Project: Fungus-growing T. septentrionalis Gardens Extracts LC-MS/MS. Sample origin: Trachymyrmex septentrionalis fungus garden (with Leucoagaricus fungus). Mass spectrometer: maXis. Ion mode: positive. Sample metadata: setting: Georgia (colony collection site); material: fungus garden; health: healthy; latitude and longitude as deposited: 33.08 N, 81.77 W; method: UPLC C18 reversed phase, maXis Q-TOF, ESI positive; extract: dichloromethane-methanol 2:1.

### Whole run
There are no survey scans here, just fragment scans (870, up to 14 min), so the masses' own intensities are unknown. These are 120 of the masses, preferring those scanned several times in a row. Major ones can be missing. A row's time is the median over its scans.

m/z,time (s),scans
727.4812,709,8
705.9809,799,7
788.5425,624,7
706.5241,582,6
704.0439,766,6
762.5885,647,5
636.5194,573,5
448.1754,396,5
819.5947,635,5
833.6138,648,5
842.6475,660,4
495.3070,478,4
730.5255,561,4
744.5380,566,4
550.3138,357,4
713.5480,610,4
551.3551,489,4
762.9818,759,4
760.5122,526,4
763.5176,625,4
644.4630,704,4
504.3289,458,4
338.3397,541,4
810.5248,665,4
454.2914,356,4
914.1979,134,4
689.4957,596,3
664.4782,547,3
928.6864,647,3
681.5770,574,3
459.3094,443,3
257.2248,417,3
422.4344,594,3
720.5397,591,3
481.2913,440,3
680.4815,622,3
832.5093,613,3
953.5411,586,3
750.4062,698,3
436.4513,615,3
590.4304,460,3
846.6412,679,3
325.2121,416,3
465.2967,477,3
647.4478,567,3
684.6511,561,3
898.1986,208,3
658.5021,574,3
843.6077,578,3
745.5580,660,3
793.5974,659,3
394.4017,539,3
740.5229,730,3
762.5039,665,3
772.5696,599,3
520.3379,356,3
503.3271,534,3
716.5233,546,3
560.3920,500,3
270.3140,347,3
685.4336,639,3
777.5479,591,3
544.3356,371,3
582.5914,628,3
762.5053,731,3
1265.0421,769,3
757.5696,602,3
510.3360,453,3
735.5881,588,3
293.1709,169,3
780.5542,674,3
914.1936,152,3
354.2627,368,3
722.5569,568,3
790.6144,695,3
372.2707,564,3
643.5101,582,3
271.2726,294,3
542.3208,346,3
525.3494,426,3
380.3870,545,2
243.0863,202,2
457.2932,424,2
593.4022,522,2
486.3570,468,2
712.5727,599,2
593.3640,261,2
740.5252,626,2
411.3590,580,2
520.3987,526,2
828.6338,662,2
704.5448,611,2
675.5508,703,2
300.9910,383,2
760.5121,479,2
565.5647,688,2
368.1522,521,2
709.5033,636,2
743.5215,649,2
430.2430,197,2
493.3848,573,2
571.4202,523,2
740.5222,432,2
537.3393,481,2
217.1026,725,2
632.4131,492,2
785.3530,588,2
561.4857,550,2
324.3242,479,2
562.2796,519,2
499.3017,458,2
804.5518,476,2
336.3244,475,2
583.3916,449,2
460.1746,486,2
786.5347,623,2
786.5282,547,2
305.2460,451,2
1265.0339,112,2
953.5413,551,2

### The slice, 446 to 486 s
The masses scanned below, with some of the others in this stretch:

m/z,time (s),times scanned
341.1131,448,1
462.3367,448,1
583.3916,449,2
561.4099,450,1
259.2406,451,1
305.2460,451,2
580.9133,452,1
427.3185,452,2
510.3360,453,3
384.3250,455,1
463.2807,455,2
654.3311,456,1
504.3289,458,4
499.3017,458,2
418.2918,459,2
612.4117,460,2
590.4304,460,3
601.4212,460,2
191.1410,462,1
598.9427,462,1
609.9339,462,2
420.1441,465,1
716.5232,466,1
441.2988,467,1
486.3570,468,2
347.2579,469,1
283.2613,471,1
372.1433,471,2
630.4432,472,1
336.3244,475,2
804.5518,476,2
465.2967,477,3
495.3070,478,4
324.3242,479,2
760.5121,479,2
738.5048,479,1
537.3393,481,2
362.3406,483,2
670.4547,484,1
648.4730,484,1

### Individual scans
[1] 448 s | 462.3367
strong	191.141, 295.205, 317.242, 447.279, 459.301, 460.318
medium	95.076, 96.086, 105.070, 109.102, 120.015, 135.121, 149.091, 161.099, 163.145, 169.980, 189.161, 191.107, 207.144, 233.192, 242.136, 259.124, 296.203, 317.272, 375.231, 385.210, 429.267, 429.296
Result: Ion formula probably C31H44NO2+. A better scan would help confirm this. Much of the strong signal is not assigned to this ion.

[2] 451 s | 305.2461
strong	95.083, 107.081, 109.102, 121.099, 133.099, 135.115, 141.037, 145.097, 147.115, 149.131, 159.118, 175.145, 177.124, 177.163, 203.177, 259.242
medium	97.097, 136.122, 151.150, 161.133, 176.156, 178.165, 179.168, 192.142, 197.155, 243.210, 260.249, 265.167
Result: Composition C20H33O2+; not identified further. Much of the strong signal is not assigned to this ion.

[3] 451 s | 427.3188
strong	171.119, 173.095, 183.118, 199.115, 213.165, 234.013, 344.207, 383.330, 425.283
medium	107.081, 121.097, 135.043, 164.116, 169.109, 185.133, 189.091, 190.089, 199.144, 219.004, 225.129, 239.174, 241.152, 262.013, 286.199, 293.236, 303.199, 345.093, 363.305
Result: Ion formula probably C28H43O3+. A better scan would help confirm this. Much of the strong signal is not assigned to this ion.

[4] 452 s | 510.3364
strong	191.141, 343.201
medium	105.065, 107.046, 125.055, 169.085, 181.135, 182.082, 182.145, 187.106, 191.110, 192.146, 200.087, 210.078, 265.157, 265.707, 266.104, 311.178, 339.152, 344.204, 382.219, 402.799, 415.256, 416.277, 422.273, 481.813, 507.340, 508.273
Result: Ion formula probably C35H44NO2+. A better scan would help confirm this. Much of the strong signal is not assigned to this ion.

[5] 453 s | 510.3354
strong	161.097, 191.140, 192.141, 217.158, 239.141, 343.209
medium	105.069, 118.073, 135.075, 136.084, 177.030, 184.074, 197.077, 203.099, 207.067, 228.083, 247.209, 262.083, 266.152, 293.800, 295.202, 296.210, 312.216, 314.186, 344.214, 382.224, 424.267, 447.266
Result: Ion formula probably C35H44NO2+. A better scan would help confirm this.

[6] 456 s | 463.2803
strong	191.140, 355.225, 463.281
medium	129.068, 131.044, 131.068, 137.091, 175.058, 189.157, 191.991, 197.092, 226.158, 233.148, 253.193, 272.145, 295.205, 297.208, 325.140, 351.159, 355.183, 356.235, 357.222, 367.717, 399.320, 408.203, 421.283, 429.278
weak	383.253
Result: Ion formula probably C28H40NaO4+. A better scan would help confirm this. Confidence 0.68.
Chance of each structure for C28H40O4 [M+Na]+:
Jiangxienone, CC(C)C(C)C=CC(C)C1CCC2C(=CC(=O)OC3(C)CCC=CC3=O)C(=O)CCC21C, p=0.25
none of these, p=0.75
Assigned peaks:
m/z 463.281 C28H40NaO4+ (precursor)
m/z 351.159 C20H24NaO4+
m/z 325.140 C18H22NaO4+
m/z 297.208 C17H29O4+
m/z 191.140 C11H20NaO+

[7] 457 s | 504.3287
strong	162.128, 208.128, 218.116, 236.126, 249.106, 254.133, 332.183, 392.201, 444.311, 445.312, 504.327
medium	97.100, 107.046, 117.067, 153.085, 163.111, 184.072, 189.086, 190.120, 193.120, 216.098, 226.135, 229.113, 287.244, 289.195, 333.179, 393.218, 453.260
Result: C27H47NNaO6+; most likely C27H47NO6 as [M+Na]+. No structure assigned. A better scan would help confirm this. Confidence 0.87.
Assigned peaks:
m/z 504.327 C27H47NNaO6+ (precursor)
m/z 332.183 C17H27NNaO4+
m/z 236.126 C11H19NNaO3+
m/z 218.116 C11H17NNaO2+
m/z 193.120 C10H18NaO2+
m/z 190.120 C10H17NNaO+
m/z 163.111 C11H15O+
m/z 162.128 C11H16N+
m/z 107.046 C5H8NaO+
m/z 97.100 C7H13+

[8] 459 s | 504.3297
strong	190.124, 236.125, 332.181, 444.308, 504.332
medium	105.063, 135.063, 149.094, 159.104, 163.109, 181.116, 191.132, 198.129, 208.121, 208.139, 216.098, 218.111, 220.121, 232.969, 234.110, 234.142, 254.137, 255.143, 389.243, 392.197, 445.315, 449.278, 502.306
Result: C27H47NNaO6+; most likely C27H47NO6 as [M+Na]+. No structure assigned. A better scan would help confirm this. Confidence 0.86.
Assigned peaks:
m/z 504.332 C27H47NNaO6+ (precursor)
m/z 445.315 C25H44NNaO4+•
m/z 444.308 C25H43NNaO4+ loss of C2H4O2
m/z 332.181 C17H27NNaO4+
m/z 254.137 C11H21NNaO4+
m/z 236.125 C11H19NNaO3+
m/z 234.110 C11H17NNaO3+
m/z 218.111 C17H14+•
m/z 216.098 C11H15NNaO2+
m/z 198.129 C14H16N+
m/z 190.124 C12H16NO+
m/z 163.109 C9H16NaO+
m/z 149.094 C8H14NaO+

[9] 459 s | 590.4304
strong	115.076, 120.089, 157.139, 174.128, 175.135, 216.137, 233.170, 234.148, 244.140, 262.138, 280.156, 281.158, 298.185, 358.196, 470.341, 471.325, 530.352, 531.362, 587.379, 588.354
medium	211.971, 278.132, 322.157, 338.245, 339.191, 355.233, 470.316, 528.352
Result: Small ions: 174.128 C12H16N+, 115.076 C6H11O2+.

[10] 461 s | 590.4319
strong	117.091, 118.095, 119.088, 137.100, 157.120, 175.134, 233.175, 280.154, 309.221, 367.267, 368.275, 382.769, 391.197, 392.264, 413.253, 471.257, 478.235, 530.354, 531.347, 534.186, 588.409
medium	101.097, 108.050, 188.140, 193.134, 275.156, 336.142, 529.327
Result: Small ions: 101.097 C6H13O+.

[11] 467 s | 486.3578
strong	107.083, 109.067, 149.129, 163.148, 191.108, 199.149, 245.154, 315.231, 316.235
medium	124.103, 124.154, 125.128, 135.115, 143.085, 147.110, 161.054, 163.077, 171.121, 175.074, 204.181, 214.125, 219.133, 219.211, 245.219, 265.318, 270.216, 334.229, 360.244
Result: Ion formula probably C30H48NO4+. Confidence 0.63.
Assigned peaks:
m/z 315.231 C21H31O2+
m/z 245.154 C16H21O2+
m/z 219.211 C16H27+
m/z 199.149 C15H19+
m/z 191.108 C12H15O2+
m/z 175.074 C11H11O2+
m/z 163.148 C12H19+
m/z 143.085 C11H11+

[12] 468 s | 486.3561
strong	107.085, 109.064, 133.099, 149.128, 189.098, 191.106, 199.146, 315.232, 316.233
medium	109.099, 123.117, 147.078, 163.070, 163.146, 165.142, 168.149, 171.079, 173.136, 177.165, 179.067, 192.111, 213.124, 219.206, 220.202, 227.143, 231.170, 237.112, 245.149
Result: Small ions: 149.128 C6H17N2O2+, 123.117 C9H15+.

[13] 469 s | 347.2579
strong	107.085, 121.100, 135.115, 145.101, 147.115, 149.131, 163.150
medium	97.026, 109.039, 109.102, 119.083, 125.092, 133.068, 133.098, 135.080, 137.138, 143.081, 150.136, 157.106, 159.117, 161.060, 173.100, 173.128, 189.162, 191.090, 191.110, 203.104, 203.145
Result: Ion formula probably C22H35O3+. Much of the strong signal is not assigned to this ion.

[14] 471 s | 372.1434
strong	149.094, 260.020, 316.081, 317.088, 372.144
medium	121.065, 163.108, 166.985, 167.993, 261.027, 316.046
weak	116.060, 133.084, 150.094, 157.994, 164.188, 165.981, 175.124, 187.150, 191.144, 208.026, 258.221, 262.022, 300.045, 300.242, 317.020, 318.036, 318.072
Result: C21H26NOS2+; most likely C21H25NOS2 as [M+H]+. No structure assigned. Confidence 0.93. Likely class: Benzothiazoles.
Chance of each structure for C21H25NOS2 [M+H]+:
CC(C)(C)c1cc(Sc2nc3ccccc3s2)cc(C(C)(C)C)c1O (in silico), p=0.10
CC(C)(C)c1cc(Sc2nc3ccccc3s2)c(O)c(C(C)(C)C)c1 (in silico), p=0.06
none of these, p=0.84
Assigned peaks:
m/z 372.144 C21H26NOS2+ (precursor)
m/z 316.081 C17H18NOS2+ loss of C4H8
m/z 261.027 C13H11NOS2+•
m/z 260.020 C13H10NOS2+
m/z 167.993 C7H6NS2+
m/z 121.065 C8H9O+

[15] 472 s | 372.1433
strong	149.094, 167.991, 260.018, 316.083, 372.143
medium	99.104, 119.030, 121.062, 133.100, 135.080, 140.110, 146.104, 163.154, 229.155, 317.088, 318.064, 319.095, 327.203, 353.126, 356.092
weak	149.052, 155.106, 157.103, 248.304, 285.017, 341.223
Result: C21H26NOS2+; most likely C21H25NOS2 as [M+H]+. No structure assigned. A better scan would help confirm this. Confidence 0.84.
Chance of each structure for C21H25NOS2 [M+H]+:
CC(C)(C)c1cc(Sc2nc3ccccc3s2)cc(C(C)(C)C)c1O (in silico), p=0.15
CC(C)(C)c1cc(Sc2nc3ccccc3s2)c(O)c(C(C)(C)C)c1 (in silico), p=0.03
none of these, p=0.82
Assigned peaks:
m/z 372.143 C21H26NOS2+ (precursor)
m/z 316.083 C17H18NOS2+ loss of C4H8
m/z 260.018 C13H10NOS2+
m/z 135.080 C9H11O+

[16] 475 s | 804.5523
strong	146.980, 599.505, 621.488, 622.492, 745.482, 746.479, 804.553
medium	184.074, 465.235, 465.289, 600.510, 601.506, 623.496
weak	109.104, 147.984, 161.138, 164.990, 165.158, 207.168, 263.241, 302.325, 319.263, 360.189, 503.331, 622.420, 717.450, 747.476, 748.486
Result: Composition C44H80NNaO8P+; not identified further. Confidence 0.98. Likely class: Glycerophospholipids.
Assigned peaks:
m/z 804.553 C44H80NNaO8P+ (precursor)
m/z 746.479 C40H70NNaO8P+ loss of C4H10
m/z 745.482 C41H71NaO8P+ loss of C3H9N

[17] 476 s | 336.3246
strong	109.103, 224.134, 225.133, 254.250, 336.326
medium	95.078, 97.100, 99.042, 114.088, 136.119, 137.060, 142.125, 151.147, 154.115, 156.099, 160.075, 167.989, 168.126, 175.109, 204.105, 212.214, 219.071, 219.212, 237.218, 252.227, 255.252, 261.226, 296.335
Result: Ion formula probably C22H42NO+. A better scan would help confirm this.

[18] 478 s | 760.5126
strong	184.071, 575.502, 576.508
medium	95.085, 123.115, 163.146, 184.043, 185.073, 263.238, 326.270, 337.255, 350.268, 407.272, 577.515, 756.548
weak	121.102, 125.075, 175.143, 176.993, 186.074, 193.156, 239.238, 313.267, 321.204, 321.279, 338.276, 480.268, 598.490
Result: Lipid: PS 34:2 (C40H74NO10P, [M+H]+).
Assigned peaks:
m/z 576.508 C33H71NO4P+
m/z 575.502 C37H67O4+
m/z 350.268 C21H36NO3+
m/z 337.255 C24H33O+
m/z 326.270 C19H36NO3+
m/z 263.238 C18H31O+
m/z 95.085 C7H11+

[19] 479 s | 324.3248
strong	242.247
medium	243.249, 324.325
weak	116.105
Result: C21H42NO+; most likely C21H41NO as [M+H]+. No structure assigned. Confidence 0.96.
Chance of each structure for C21H41NO [M+H]+:
CCCCCCCCCCCCCCC(=O)NC1CCCCC1 (in silico), p=0.10
none of these, p=0.90
Assigned peaks:
m/z 324.325 C21H42NO+ (precursor)
m/z 242.247 C15H32NO+ loss of C6H10

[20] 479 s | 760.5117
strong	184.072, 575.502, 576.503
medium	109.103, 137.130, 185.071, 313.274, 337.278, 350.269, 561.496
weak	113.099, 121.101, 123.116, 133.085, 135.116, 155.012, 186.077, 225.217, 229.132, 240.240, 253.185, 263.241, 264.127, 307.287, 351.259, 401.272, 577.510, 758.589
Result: [M+H]+ of PS 34:2, C40H74NO10P (rule-based lipid annotation).
Assigned peaks:
m/z 575.502 C37H67O4+
m/z 350.269 C21H36NO3+
m/z 313.274 C19H37O3+
m/z 135.116 C10H15+
m/z 121.101 C9H13+

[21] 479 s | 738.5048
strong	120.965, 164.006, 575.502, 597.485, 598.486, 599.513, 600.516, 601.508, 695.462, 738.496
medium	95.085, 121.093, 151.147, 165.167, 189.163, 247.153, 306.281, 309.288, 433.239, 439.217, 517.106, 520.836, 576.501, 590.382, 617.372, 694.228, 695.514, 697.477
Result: Ion formula probably C39H74NNaO8P+.

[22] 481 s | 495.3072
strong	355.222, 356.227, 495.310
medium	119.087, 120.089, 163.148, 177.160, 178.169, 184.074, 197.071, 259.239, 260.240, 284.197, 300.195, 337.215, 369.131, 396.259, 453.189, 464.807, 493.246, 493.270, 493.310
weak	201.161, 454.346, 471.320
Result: Ion formula probably C29H44NaO5+. A better scan would help confirm this.

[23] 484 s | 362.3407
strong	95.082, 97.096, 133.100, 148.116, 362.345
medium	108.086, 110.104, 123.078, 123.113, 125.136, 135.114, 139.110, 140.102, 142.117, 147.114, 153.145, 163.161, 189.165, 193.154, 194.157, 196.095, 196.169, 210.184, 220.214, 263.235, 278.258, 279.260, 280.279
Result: Ion formula probably C24H44NO+. Much of the strong signal is not assigned to this ion.

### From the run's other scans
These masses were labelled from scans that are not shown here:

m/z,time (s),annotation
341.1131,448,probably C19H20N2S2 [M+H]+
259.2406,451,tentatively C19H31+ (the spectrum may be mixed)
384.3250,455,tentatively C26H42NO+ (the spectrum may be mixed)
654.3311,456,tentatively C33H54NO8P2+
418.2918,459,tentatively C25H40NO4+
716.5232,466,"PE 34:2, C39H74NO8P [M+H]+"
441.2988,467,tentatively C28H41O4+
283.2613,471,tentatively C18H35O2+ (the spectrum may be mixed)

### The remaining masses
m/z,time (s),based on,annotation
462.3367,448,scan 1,tentatively C31H44NO2+ (the spectrum may be mixed)
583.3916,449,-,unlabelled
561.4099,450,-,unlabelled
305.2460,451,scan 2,probably C20H33O2+ (the spectrum may be mixed)
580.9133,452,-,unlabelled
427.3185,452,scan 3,tentatively C28H43O3+ (the spectrum may be mixed)
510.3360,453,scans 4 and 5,tentatively C35H44NO2+ (the spectrum may be mixed)
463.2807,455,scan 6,tentatively C28H40NaO4+
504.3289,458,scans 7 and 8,probably C27H47NO6 [M+Na]+
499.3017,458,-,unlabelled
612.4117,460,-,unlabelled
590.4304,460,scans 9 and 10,unlabelled
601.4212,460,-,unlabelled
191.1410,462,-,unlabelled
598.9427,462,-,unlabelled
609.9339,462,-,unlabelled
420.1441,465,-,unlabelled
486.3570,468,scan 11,tentatively C30H48NO4+
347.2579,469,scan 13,tentatively C22H35O3+ (the spectrum may be mixed)
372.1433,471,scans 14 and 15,probably C21H25NOS2 [M+H]+
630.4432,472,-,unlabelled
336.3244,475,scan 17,tentatively C22H42NO+
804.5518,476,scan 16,C44H80NNaO8P+
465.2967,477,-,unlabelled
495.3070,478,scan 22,tentatively C29H44NaO5+
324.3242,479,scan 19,probably C21H41NO [M+H]+
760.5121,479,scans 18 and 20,"PS 34:2, C40H74NO10P [M+H]+"
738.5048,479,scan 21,tentatively C39H74NNaO8P+
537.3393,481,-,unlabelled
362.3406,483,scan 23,tentatively C24H44NO+ (the spectrum may be mixed)
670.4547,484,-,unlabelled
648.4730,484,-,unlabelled